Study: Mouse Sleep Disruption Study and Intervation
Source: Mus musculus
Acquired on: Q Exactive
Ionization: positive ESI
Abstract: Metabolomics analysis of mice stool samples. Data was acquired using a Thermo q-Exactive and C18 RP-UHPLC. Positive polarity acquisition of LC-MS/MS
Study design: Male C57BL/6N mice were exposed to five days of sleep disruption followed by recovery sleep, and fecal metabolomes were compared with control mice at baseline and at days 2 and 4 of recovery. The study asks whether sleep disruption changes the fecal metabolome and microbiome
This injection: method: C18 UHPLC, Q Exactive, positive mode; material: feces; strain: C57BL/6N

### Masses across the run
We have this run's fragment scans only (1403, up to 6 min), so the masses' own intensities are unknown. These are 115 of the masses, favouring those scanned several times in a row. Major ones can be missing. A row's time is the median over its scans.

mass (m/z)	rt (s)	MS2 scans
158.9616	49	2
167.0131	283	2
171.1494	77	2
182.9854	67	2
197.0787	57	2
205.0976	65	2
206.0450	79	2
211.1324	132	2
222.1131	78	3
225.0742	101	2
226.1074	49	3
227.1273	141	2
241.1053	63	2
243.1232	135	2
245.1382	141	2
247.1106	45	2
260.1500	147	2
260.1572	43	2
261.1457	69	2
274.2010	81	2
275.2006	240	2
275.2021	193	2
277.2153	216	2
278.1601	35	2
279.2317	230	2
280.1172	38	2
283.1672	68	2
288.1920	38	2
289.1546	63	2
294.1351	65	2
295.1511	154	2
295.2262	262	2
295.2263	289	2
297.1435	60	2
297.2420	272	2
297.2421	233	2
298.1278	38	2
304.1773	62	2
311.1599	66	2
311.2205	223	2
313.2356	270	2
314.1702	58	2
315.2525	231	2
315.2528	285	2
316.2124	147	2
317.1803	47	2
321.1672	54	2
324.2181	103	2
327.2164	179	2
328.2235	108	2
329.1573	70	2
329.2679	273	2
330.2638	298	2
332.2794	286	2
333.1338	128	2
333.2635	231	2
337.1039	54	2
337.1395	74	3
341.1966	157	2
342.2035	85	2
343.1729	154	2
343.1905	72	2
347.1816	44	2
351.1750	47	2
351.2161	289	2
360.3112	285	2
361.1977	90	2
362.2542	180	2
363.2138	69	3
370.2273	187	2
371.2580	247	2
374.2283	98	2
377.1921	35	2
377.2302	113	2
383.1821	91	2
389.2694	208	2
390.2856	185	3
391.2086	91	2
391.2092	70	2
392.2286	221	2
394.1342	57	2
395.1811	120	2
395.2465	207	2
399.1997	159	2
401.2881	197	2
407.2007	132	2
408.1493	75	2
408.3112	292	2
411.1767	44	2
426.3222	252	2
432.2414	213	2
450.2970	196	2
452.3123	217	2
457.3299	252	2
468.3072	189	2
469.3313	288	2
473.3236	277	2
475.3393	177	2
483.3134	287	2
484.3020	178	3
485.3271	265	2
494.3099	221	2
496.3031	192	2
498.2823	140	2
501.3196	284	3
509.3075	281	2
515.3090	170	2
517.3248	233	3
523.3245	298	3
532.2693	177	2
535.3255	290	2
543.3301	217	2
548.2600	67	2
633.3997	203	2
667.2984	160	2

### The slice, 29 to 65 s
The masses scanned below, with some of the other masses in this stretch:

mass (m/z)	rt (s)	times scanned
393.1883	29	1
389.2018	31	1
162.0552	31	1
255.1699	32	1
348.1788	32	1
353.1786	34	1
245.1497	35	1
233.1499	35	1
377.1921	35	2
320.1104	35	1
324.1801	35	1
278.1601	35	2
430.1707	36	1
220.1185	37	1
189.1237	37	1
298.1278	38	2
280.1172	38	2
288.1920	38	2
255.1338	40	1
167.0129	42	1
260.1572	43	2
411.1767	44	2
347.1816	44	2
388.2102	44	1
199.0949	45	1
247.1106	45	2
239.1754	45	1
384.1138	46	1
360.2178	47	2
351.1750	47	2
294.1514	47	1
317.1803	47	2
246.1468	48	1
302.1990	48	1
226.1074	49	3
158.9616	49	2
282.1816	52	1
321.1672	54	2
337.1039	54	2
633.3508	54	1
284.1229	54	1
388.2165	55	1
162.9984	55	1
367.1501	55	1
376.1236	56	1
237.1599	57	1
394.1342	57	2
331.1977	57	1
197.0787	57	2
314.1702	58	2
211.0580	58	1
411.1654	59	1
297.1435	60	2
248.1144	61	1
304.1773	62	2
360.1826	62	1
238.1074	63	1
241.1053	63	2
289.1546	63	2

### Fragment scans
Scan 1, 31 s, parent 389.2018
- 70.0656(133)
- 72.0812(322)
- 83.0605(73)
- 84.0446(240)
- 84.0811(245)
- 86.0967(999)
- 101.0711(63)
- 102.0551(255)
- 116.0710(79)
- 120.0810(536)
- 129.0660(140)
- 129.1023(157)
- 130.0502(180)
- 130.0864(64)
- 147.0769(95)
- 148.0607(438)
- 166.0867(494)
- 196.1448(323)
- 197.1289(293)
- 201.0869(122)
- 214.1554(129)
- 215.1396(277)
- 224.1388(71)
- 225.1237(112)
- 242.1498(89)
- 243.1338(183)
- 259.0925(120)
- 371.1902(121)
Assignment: Tentatively Leu-Glu-Gln, CC(C)CC(N)C(=O)NC(CCC(=O)O)C(=O)NC(CCC(N)=O)C(=O)O or a related isomer (C16H28N4O7, [M+H]+). Estimated probability 0.51. Likely class: Polypeptides.
Peak assignments:
259.0925 C10H15N2O6+
243.1338 C11H19N2O4+
242.1498 C11H20N3O3+
225.1237 C11H17N2O3+
224.1388 C11H18N3O2+
215.1396 C10H19N2O3+
214.1554 C10H20N3O2+
201.0869 C8H13N2O4+
197.1289 C10H17N2O2+
196.1448 C10H18N3O+
166.0867 C9H12NO2+
148.0607 C5H10NO4+
147.0769 C5H11N2O3+
130.0864 C6H12NO2+
130.0502 C5H8NO3+
129.1023 C6H13N2O+
129.0660 C5H9N2O2+
120.0810 C8H10N+
116.0710 C5H10NO2+
102.0551 C4H8NO2+
101.0711 C4H9N2O+
86.0967 C5H12N+
84.0811 C5H10N+
84.0446 C4H6NO+
83.0605 C4H7N2+
72.0812 C4H10N+
70.0656 C4H8N+

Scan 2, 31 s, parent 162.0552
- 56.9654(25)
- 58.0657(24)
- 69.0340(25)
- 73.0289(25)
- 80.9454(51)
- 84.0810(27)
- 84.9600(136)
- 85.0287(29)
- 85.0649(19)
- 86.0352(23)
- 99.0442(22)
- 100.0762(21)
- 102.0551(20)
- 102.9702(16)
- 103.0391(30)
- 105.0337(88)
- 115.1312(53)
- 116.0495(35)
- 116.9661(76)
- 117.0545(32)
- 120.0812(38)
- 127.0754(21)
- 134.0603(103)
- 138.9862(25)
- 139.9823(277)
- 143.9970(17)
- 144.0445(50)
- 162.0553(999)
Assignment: C9H8NO2+; most likely C9H7NO2 as [M+H]+. No structure assigned.

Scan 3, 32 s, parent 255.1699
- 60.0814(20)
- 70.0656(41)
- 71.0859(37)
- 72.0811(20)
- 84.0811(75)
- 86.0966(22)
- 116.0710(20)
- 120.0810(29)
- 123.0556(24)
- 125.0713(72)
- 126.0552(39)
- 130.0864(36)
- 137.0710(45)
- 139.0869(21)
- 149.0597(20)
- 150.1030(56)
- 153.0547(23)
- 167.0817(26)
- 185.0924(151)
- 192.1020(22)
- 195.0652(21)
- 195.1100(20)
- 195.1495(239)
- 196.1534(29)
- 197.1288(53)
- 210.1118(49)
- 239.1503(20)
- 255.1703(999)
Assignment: Best ion formula, uncertain: C13H23N2O3+. Another ion of the same compound would help confirm this. Estimated probability 0.59.
Peak assignments:
255.1703 C13H23N2O3+ precursor
210.1118 C11H16NO3+ (C2H7N lost)
197.1288 C10H17N2O2+ (C3H6O lost)
195.1495 C11H19N2O+ (C2H4O2 lost)
192.1020 C11H14NO2+
185.0924 C8H13N2O3+ (C5H10 lost)
167.0817 C8H11N2O2+ (C5H12O lost)
153.0547 C8H9O3+
139.0869 C7H11N2O+
137.0710 C7H9N2O+
130.0864 C6H12NO2+
126.0552 C6H8NO2+
125.0713 C6H9N2O+
123.0556 C6H7N2O+
120.0810 C8H10N+
116.0710 C5H10NO2+
86.0966 C5H12N+
84.0811 C5H10N+
72.0811 C4H10N+
71.0859 C5H11+
70.0656 C4H8N+
60.0814 C3H10N+

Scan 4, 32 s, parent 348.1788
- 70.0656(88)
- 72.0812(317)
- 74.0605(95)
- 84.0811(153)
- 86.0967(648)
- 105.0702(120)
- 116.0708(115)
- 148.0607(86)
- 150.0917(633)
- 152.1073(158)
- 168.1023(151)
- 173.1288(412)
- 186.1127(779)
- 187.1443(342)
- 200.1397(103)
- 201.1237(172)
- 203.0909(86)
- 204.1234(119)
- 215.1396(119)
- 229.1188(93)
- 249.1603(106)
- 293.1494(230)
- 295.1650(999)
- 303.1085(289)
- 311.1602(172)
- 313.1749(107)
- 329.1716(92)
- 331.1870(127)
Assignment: C14H26N3O7+; most likely C14H25N3O7 as [M+H]+. No structure assigned. Estimated probability 0.96. Likely class: Polypeptides.
Peak assignments:
229.1188 C10H17N2O4+
215.1396 C10H19N2O3+
204.1234 C9H18NO4+
203.0909 C9H15O5+
201.1237 C9H17N2O3+
200.1397 C9H18N3O2+
187.1443 C9H19N2O2+
186.1127 C9H16NO3+
173.1288 C8H17N2O2+
168.1023 C9H14NO2+
152.1073 C9H14NO+
150.0917 C9H12NO+
148.0607 C5H10NO4+
116.0708 C5H10NO2+
105.0702 C8H9+
86.0967 C5H12N+
84.0811 C5H10N+
74.0605 C3H8NO+
72.0812 C4H10N+
70.0656 C4H8N+

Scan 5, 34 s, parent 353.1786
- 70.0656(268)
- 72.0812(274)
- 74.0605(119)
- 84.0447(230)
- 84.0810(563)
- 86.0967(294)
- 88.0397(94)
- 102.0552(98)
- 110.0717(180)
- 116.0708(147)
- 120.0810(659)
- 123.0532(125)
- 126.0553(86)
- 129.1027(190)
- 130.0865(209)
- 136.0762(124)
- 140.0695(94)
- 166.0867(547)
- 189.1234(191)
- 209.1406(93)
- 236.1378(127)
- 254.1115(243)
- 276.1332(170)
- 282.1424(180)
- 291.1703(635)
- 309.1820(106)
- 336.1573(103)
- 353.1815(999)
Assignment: Best ion formula, uncertain: C14H26N4NaO5+. Another ion of the same compound would help confirm this. Estimated probability 0.55.
Peak assignments:
353.1815 C14H26N4NaO5+ precursor
282.1424 C11H21N3NaO4+ (C3H5NO lost)
254.1115 C9H17N3NaO4+ (C5H9NO lost)
236.1378 C10H19N3NaO2+
209.1406 C10H17N4O+
189.1234 C8H17N2O3+
166.0867 C9H12NO2+
136.0762 C8H10NO+
130.0865 C6H12NO2+
129.1027 C6H13N2O+
126.0553 C6H8NO2+
123.0532 C4H8N2NaO+
120.0810 C8H10N+
116.0708 C5H10NO2+
110.0717 C5H8N3+
102.0552 C4H8NO2+
88.0397 C3H6NO2+
86.0967 C5H12N+
84.0810 C5H10N+
84.0447 C4H6NO+
74.0605 C3H8NO+
72.0812 C4H10N+
70.0656 C4H8N+

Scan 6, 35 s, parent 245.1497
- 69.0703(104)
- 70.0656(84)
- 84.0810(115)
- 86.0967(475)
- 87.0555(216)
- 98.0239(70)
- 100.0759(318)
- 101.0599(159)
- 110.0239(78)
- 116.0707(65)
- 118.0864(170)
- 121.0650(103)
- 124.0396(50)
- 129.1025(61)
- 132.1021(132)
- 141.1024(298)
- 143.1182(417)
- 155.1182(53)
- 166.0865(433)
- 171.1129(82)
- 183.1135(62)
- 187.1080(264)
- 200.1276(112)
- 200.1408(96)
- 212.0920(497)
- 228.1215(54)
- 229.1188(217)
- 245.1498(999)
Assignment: The ion is C11H21N2O4+. Estimated probability 0.99. Likely class: Carboxylic acids and derivatives.
Peak assignments:
245.1498 C11H21N2O4+ precursor
229.1188 C10H17N2O4+ (CH4 lost)
200.1276 C10H18NO3+ (CH3NO lost)
187.1080 C8H15N2O3+ (C3H6O lost)
183.1135 C9H15N2O2+ (C2H6O2 lost)
171.1129 C8H15N2O2+ (C3H6O2 lost)
166.0865 C9H12NO2+
155.1182 C8H15N2O+ (C3H6O3 lost)
143.1182 C7H15N2O+
141.1024 C7H13N2O+
132.1021 C6H14NO2+
129.1025 C6H13N2O+
124.0396 C6H6NO2+
121.0650 C8H9O+
118.0864 C5H12NO2+
116.0707 C5H10NO2+
110.0239 C5H4NO2+
101.0599 C5H9O2+
100.0759 C5H10NO+
98.0239 C4H4NO2+
87.0555 C3H7N2O+
86.0967 C5H12N+
84.0810 C5H10N+
70.0656 C4H8N+
69.0703 C5H9+

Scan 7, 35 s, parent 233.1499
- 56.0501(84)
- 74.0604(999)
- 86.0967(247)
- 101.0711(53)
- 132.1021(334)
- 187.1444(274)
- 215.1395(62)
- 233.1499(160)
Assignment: C10H21N2O4+; most likely C10H20N2O4 as [M+H]+. No structure assigned. Estimated probability 0.98.
Peak assignments:
233.1499 C10H21N2O4+ precursor
215.1395 C10H19N2O3+ (H2O lost)
187.1444 C9H19N2O2+ (CH2O2 lost)
132.1021 C6H14NO2+
101.0711 C4H9N2O+
86.0967 C5H12N+
74.0604 C3H8NO+
56.0501 C3H6N+

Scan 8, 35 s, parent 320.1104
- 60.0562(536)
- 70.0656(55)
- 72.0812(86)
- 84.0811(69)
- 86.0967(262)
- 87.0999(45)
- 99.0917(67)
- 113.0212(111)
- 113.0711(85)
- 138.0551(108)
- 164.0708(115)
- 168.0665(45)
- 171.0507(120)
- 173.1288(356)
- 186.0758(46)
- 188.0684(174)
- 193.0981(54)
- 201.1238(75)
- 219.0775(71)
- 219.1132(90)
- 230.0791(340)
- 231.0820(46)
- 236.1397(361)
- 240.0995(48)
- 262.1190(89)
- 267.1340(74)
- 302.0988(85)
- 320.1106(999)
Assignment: Best ion formula, uncertain: C14H19NNaO6+. Estimated probability 0.50.
Peak assignments:
320.1106 C14H19NNaO6+ precursor
302.0988 C14H17NNaO5+ (H2O lost)
262.1190 C13H19NaO4+•
240.0995 C13H15NNaO2+ (CH4O4 lost)
230.0791 C11H13NNaO3+ (C3H6O3 lost)
188.0684 C9H11NNaO2+
186.0758 C8H12NO4+
168.0665 C8H10NO3+
164.0708 C9H10NO2+
138.0551 C7H8NO2+
113.0212 C3H6NaO3+
86.0967 C5H12N+
84.0811 C5H10N+
72.0812 C4H10N+
70.0656 C4H8N+

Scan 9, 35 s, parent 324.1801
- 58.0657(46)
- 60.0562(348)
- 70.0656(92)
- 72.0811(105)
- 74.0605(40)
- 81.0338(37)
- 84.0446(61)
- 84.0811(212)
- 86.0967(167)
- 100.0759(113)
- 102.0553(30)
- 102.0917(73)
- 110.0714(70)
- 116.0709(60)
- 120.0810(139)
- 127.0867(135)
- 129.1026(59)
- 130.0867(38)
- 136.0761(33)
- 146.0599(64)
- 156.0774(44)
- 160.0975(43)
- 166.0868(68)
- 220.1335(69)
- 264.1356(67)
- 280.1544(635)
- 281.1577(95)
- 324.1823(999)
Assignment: Fragments with one fitting formula: 160.0975 C7H14NO3+, 120.0810 C8H10N+, 116.0709 C5H10NO2+, 86.0967 C5H12N+, 84.0811 C5H10N+, 84.0446 C4H6NO+, 74.0605 C3H8NO+, 72.0811 C4H10N+, 70.0656 C4H8N+, 58.0657 C3H8N+. Often a marker: 120.0810 (phenylalanine immonium), 86.0967 (leucine or isoleucine immonium), 84.0811 (lysine or pipecolate immonium); isomers are possible. No formula scored well. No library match.

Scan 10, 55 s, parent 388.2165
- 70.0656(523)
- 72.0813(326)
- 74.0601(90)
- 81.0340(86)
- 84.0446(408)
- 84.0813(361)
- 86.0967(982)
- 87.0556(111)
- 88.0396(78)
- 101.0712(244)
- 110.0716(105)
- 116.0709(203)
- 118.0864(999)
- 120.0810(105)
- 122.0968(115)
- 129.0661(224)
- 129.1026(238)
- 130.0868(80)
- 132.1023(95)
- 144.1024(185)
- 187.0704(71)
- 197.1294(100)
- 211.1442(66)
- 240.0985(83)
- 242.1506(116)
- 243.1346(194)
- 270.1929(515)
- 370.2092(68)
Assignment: Best ion formula, uncertain: C16H30N5O6+. A better scan would help confirm this. Estimated probability 0.66.
Peak assignments:
370.2092 C16H28N5O5+ (H2O lost)
270.1929 C12H24N5O2+
243.1346 C11H19N2O4+
242.1506 C11H20N3O3+
240.0985 C10H14N3O4+
211.1442 C11H19N2O2+
197.1294 C10H17N2O2+
144.1024 C7H14NO2+
132.1023 C6H14NO2+
130.0868 C6H12NO2+
129.1026 C6H13N2O+
129.0661 C5H9N2O2+
122.0968 C8H12N+
120.0810 C8H10N+
118.0864 C5H12NO2+
116.0709 C5H10NO2+
110.0716 C5H8N3+
101.0712 C4H9N2O+
88.0396 C3H6NO2+
87.0556 C3H7N2O+
86.0967 C5H12N+
84.0813 C5H10N+
84.0446 C4H6NO+
81.0340 C5H5O+
74.0601 C3H8NO+
72.0813 C4H10N+
70.0656 C4H8N+
Chance of each structure for C16H29N5O6 [M+H]+:
Gln-Gln-Leu, CC(C)CC(NC(=O)C(CCC(N)=O)NC(=O)C(N)CCC(N)=O)C(=O)O: 27%
Gln-Gln-Ile, CCC(C)C(NC(=O)C(CCC(N)=O)NC(=O)C(N)CCC(N)=O)C(=O)O: 6%
other: 67%

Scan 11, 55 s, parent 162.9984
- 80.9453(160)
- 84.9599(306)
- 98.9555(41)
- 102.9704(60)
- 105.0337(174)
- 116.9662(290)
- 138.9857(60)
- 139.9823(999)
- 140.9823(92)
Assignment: Reads as inorganic or metal-containing ion. A better scan would help confirm this. Estimated probability 0.78.

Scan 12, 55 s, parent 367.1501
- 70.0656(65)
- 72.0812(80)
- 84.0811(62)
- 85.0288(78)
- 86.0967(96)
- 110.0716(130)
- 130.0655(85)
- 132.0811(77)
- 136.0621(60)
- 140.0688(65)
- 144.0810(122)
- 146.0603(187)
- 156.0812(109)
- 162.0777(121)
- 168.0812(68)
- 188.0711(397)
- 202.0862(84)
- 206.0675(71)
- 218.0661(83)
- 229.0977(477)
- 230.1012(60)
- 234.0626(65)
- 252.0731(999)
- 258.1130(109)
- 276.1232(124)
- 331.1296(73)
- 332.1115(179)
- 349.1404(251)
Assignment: Likely 1-beta-D-Glucopyranosyl-L-tryptophan, NC(Cc1cn(C2OC(CO)C(O)C(O)C2O)c2ccccc12)C(=O)O or a close isomer (C17H22N2O7, [M+H]+). Estimated probability 0.71.
Peak assignments:
349.1404 C17H21N2O6+ (H2O lost)
332.1115 C17H18NO6+ (H2O + NH3 lost)
331.1296 C17H19N2O5+ (2 H2O lost)
276.1232 C15H18NO4+ (C2H5NO3 lost)
258.1130 C15H16NO3+
252.0731 C11H12N2O5+•
234.0626 C8H12NO7+
229.0977 C13H13N2O2+
218.0661 C8H12NO6+
206.0675 C7H12NO6+
202.0862 C12H12NO2+
188.0711 C11H10NO2+
168.0812 C12H10N+
156.0812 C11H10N+
146.0603 C9H8NO+
144.0810 C10H10N+
132.0811 C9H10N+
130.0655 C9H8N+
86.0967 C5H12N+
85.0288 C4H5O2+
84.0811 C5H10N+
72.0812 C4H10N+
70.0656 C4H8N+
Chance of each structure for C17H22N2O7 [M+H]+:
1-beta-D-Glucopyranosyl-L-tryptophan, NC(Cc1cn(C2OC(CO)C(O)C(O)C2O)c2ccccc12)C(=O)O: 17%
Tryptophan 2-C-mannoside, NC(Cc1c(C2OC(CO)C(O)C(O)C2O)[nH]c2ccccc12)C(=O)O: 11%
other: 72%

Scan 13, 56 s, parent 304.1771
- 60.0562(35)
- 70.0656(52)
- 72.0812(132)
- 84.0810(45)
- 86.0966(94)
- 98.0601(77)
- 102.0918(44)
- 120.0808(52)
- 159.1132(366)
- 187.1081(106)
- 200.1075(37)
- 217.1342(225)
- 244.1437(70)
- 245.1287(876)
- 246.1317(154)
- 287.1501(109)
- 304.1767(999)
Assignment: C15H22N5O2+; most likely C15H21N5O2 as [M+H]+. No structure assigned. Estimated probability 0.73.
Peak assignments:
304.1767 C15H22N5O2+ precursor
287.1501 C15H19N4O2+ (NH3 lost)
245.1287 C14H17N2O2+ (CH5N3 lost)
244.1437 C14H18N3O+ (CH4N2O lost)
217.1342 C13H17N2O+ (C2H5N3O lost)
200.1075 C13H14NO+
159.1132 C7H15N2O2+
120.0808 C8H10N+
102.0918 C5H12NO+
98.0601 C5H8NO+
86.0966 C5H12N+
84.0810 C5H10N+
72.0812 C4H10N+
70.0656 C4H8N+
Chance of each structure for C15H21N5O2 [M+H]+:
N=C(N)NCCCC1NC(=O)C(Cc2ccccc2)NC1=O: 16%
other: 84%

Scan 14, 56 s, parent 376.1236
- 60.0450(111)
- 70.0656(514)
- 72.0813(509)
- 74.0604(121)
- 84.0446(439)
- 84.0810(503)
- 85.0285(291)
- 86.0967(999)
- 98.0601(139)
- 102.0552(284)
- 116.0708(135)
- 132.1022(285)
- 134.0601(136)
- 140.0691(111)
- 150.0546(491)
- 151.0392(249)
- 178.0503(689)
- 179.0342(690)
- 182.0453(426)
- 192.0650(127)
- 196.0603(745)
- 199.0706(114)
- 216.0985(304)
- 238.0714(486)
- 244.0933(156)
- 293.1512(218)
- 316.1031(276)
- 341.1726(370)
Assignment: Precursor loses C2H4O2 to 316.1031, C6H12O6 to 196.0603. Tentative formulas, best first: C15H22NO10+ 0.72. Assuming C15H22NO10+: fragment formulas: 316.1031 C13H18NO8+, 238.0714 C11H12NO5+, 196.0603 C9H10NO4+, 192.0650 C10H10NO3+, 182.0453 C8H8NO4+, 179.0342 C9H7O4+, 178.0503 C9H8NO3+, 151.0392 C8H7O3+, 150.0546 C8H8NO2+, 85.0285 C4H5O2+. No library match.

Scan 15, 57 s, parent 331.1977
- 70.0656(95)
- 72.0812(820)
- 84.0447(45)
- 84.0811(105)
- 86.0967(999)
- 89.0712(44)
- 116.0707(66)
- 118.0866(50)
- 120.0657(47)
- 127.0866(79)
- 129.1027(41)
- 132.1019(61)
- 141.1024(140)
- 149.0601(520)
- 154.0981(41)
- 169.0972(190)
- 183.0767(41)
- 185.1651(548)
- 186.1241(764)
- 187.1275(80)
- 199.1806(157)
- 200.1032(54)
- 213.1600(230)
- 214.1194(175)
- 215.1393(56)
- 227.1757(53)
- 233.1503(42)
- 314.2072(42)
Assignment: Tentatively Asn-Val-Val, CC(C)C(NC(=O)C(NC(=O)C(N)CC(N)=O)C(C)C)C(=O)O or a related isomer (C14H26N4O5, [M+H]+). Estimated probability 0.52.
Peak assignments:
233.1503 C10H21N2O4+ (C4H6N2O lost)
227.1757 C12H23N2O2+
215.1393 C10H19N2O3+
214.1194 C9H16N3O3+
213.1600 C11H21N2O2+
200.1032 C8H14N3O3+
199.1806 C11H23N2O+
186.1241 C8H16N3O2+
185.1651 C10H21N2O+
183.0767 C8H11N2O3+
169.0972 C8H13N2O2+
154.0981 C7H12N3O+
149.0601 C9H9O2+
141.1024 C7H13N2O+
132.1019 C6H14NO2+
129.1027 C6H13N2O+
127.0866 C6H11N2O+
120.0657 C4H10NO3+
118.0866 C5H12NO2+
116.0707 C5H10NO2+
89.0712 C3H9N2O+
86.0967 C5H12N+
84.0811 C5H10N+
84.0447 C4H6NO+
72.0812 C4H10N+
70.0656 C4H8N+
Chance of each structure for C14H26N4O5 [M+H]+:
Asn-Val-Val, CC(C)C(NC(=O)C(NC(=O)C(N)CC(N)=O)C(C)C)C(=O)O: 37%
other: 63%

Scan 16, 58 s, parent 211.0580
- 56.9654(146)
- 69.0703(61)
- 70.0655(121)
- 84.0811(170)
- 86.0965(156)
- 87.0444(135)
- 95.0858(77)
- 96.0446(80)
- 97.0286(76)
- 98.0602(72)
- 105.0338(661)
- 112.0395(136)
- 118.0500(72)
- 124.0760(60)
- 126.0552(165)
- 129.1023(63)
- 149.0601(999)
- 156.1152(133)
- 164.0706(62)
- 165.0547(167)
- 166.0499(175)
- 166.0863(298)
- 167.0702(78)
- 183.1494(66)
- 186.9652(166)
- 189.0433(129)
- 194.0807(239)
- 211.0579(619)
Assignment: Fragments with one fitting formula: 118.0500 C4H8NO3+, 87.0444 C4H7O2+, 69.0703 C5H9+. No formula scored well. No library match.

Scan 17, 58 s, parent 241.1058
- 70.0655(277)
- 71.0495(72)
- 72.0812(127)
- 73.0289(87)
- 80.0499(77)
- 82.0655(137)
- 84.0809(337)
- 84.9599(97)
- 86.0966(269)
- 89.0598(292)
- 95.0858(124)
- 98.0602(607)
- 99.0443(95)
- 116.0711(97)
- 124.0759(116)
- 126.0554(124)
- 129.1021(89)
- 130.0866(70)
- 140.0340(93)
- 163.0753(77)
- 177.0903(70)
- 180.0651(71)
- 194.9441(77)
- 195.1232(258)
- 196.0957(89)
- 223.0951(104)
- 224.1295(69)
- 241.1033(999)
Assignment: Precursor loses H2O to 223.0951, CH2O2 + H2O to 177.0903. Fragments with one fitting formula: 116.0711 C5H10NO2+, 95.0858 C7H11+, 89.0598 C4H9O2+, 86.0966 C5H12N+, 84.0809 C5H10N+, 82.0655 C5H8N+, 80.0499 C5H6N+, 73.0289 C3H5O2+, 72.0812 C4H10N+, 70.0655 C4H8N+. Often a marker: 89.0598 (polyethylene glycol unit), 86.0966 (leucine or isoleucine immonium), 84.0809 (lysine or pipecolate immonium); isomers are possible. No formula scored well. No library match.

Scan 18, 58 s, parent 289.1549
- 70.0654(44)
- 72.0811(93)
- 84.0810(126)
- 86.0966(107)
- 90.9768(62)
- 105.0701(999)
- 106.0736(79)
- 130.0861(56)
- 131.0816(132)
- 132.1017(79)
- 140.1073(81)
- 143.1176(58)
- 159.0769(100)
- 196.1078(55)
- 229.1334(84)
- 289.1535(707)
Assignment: C16H21N2O3+; most likely C16H20N2O3 as [M+H]+. No structure assigned. A better scan would help confirm this. Estimated probability 0.73.
Peak assignments:
289.1535 C16H21N2O3+ precursor
229.1334 C14H17N2O+ (C2H4O2 lost)
159.0769 C6H11N2O3+
143.1176 C7H15N2O+
140.1073 C8H14NO+
132.1017 C6H14NO2+
131.0816 C5H11N2O2+
130.0861 C6H12NO2+
105.0701 C8H9+
86.0966 C5H12N+
84.0810 C5H10N+
72.0811 C4H10N+
70.0654 C4H8N+

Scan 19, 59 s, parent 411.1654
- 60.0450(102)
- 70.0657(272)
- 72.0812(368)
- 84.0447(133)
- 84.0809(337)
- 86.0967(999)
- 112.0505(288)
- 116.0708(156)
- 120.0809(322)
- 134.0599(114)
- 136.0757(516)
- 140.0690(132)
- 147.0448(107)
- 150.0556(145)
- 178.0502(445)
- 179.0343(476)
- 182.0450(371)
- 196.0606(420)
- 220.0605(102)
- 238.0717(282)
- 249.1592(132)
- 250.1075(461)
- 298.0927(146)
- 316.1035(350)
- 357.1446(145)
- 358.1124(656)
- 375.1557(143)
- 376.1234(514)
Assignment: Fragments with one fitting formula: 120.0809 C8H10N+, 116.0708 C5H10NO2+, 86.0967 C5H12N+, 84.0809 C5H10N+, 84.0447 C4H6NO+, 72.0812 C4H10N+, 70.0657 C4H8N+, 60.0450 C2H6NO+. Often a marker: 120.0809 (phenylalanine immonium), 86.0967 (leucine or isoleucine immonium), 84.0809 (lysine or pipecolate immonium); isomers are possible. No formula scored well. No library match.

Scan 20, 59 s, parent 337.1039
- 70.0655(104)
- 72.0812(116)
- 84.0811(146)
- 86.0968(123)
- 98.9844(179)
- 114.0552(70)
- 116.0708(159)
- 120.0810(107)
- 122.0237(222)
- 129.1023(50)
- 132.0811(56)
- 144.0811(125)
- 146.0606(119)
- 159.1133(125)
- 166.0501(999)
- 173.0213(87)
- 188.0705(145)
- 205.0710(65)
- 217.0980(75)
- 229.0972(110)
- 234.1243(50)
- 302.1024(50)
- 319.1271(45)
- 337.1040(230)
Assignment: Fragments with one fitting formula: 144.0811 C10H10N+, 132.0811 C9H10N+, 120.0810 C8H10N+, 116.0708 C5H10NO2+, 114.0552 C5H8NO2+, 86.0968 C5H12N+, 84.0811 C5H10N+, 72.0812 C4H10N+, 70.0655 C4H8N+. Tentative formulas, best first: C15H17N2O7+ 0.31. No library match.

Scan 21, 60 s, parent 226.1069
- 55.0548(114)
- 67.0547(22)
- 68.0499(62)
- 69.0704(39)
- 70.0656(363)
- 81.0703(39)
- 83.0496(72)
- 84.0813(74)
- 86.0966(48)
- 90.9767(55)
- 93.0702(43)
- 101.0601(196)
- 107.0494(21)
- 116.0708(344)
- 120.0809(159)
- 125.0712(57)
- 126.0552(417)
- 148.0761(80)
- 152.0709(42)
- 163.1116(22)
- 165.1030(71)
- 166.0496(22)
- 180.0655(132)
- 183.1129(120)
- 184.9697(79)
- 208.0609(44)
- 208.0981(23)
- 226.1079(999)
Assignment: Best ion formula, uncertain: C11H16NO4+. Estimated probability 0.80.
Peak assignments:
226.1079 C11H16NO4+ precursor
208.0981 C11H14NO3+ (H2O lost)
180.0655 C9H10NO3+ (C2H6O lost)
166.0496 C8H8NO3+ (C3H8O lost)
152.0709 C8H10NO2+ (C3H6O2 lost)
148.0761 C9H10NO+ (C2H6O3 lost)
126.0552 C6H8NO2+
120.0809 C8H10N+
116.0708 C5H10NO2+
107.0494 C7H7O+
101.0601 C5H9O2+
93.0702 C7H9+
86.0966 C5H12N+
84.0813 C5H10N+
83.0496 C5H7O+
81.0703 C6H9+
70.0656 C4H8N+
69.0704 C5H9+
68.0499 C4H6N+
67.0547 C5H7+
55.0548 C4H7+

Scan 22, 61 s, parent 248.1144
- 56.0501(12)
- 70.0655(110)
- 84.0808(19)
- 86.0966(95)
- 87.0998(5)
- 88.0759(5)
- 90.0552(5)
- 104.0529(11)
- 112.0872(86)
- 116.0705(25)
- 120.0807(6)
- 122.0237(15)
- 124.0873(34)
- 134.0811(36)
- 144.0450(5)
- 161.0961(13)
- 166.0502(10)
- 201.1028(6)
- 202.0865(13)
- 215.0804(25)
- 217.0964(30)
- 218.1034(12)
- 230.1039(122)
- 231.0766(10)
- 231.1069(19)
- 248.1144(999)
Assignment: Best ion formula, uncertain: C11H14N5O2+. A better scan would help confirm this. Estimated probability 0.73.
Peak assignments:
248.1144 C11H14N5O2+ precursor
230.1039 C11H12N5O+ (H2O lost)
218.1034 C10H12N5O+ (CH2O lost)
217.0964 C10H11N5O+•
215.0804 C10H9N5O+•
202.0865 C10H10N4O+•
144.0450 C9H6NO+
124.0873 C6H10N3+
122.0237 C6H4NO2+
120.0807 C8H10N+
116.0705 C5H10NO2+
112.0872 C5H10N3+
90.0552 C3H8NO2+
88.0759 C4H10NO+
84.0808 C5H10N+
70.0655 C4H8N+
56.0501 C3H6N+

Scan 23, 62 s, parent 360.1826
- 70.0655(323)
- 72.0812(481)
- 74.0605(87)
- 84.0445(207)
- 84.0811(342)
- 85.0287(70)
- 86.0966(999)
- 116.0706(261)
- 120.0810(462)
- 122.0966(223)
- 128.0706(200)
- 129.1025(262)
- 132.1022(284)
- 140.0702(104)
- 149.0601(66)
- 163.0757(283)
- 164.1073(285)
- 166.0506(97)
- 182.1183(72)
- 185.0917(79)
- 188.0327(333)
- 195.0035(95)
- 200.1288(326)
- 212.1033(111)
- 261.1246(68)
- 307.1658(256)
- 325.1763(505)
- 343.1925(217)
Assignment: Best ion formula, uncertain: C20H26NO5+. A better scan would help confirm this. Estimated probability 0.77.
Peak assignments:
212.1033 C11H16O4+•
200.1288 C10H18NO3+
182.1183 C10H16NO2+
166.0506 C8H8NO3+
164.1073 C10H14NO+
163.0757 C10H11O2+
149.0601 C9H9O2+
140.0702 C7H10NO2+
132.1022 C6H14NO2+
128.0706 C6H10NO2+
122.0966 C8H12N+
120.0810 C8H10N+
116.0706 C5H10NO2+
86.0966 C5H12N+
85.0287 C4H5O2+
84.0811 C5H10N+
84.0445 C4H6NO+
74.0605 C3H8NO+
72.0812 C4H10N+
70.0655 C4H8N+

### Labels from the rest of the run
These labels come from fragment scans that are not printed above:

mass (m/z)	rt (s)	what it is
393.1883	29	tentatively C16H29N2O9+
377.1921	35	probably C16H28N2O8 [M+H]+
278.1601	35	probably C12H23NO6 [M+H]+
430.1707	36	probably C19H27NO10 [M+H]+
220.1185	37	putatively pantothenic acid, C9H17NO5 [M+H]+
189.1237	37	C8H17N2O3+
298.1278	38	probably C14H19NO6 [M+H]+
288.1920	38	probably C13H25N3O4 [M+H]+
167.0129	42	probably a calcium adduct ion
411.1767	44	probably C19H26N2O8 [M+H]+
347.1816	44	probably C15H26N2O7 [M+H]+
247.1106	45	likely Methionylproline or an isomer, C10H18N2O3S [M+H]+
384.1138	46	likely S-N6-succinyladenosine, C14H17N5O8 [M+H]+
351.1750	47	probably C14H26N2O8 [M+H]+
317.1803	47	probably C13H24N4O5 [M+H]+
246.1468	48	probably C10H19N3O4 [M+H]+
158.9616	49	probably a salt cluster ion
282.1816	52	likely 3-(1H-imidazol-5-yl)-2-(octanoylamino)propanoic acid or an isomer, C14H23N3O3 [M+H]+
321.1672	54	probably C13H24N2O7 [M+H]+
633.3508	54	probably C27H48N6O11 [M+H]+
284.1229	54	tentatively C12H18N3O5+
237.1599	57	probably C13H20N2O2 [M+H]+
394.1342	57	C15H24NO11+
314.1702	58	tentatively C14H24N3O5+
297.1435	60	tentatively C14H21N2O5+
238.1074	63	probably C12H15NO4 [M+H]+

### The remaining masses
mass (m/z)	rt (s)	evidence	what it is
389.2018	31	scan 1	tentatively Leu-Glu-Gln or an isomer, C16H28N4O7 [M+H]+
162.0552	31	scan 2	probably C9H7NO2 [M+H]+
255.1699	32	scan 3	tentatively C13H23N2O3+
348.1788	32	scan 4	probably C14H25N3O7 [M+H]+
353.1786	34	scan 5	tentatively C14H26N4NaO5+
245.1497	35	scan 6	C11H21N2O4+
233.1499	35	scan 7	probably C10H20N2O4 [M+H]+
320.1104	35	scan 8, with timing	probably [M+Na]+ of the molecule that gives 298.1278 (C14H19NO6)
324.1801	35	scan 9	unassigned
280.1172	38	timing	probably [M+H-H2O]+ of the molecule that gives 298.1278 (C14H19NO6)
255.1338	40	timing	probably [M+Na]+ of the molecule that gives 233.1499 (C10H20N2O4)
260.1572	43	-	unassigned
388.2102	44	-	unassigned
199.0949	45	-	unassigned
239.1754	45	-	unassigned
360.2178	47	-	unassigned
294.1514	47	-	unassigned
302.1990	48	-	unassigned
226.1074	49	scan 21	tentatively C11H16NO4+
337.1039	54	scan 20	unassigned
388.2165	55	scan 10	tentatively C16H30N5O6+
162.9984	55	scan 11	probably an inorganic or metal-containing ion
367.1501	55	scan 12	likely 1-beta-D-Glucopyranosyl-L-tryptophan or an isomer, C17H22N2O7 [M+H]+
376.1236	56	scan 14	unassigned
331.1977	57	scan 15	tentatively Asn-Val-Val or an isomer, C14H26N4O5 [M+H]+
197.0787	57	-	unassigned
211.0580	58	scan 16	unassigned
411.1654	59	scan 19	unassigned
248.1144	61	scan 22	tentatively C11H14N5O2+
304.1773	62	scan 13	probably C15H21N5O2 [M+H]+
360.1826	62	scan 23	tentatively C20H26NO5+
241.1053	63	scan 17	unassigned
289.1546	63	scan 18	probably C16H20N2O3 [M+H]+

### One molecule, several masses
- At 35 s, 2 masses probably come from one molecule, C10H20N2O4: 233.1499 [M+H]+ and 255.1338 [M+Na]+.
- At 38 s, 3 masses probably come from one molecule, C14H19NO6: 298.1278 [M+H]+, 320.1104 [M+Na]+ and 280.1172 [M+H-H2O]+.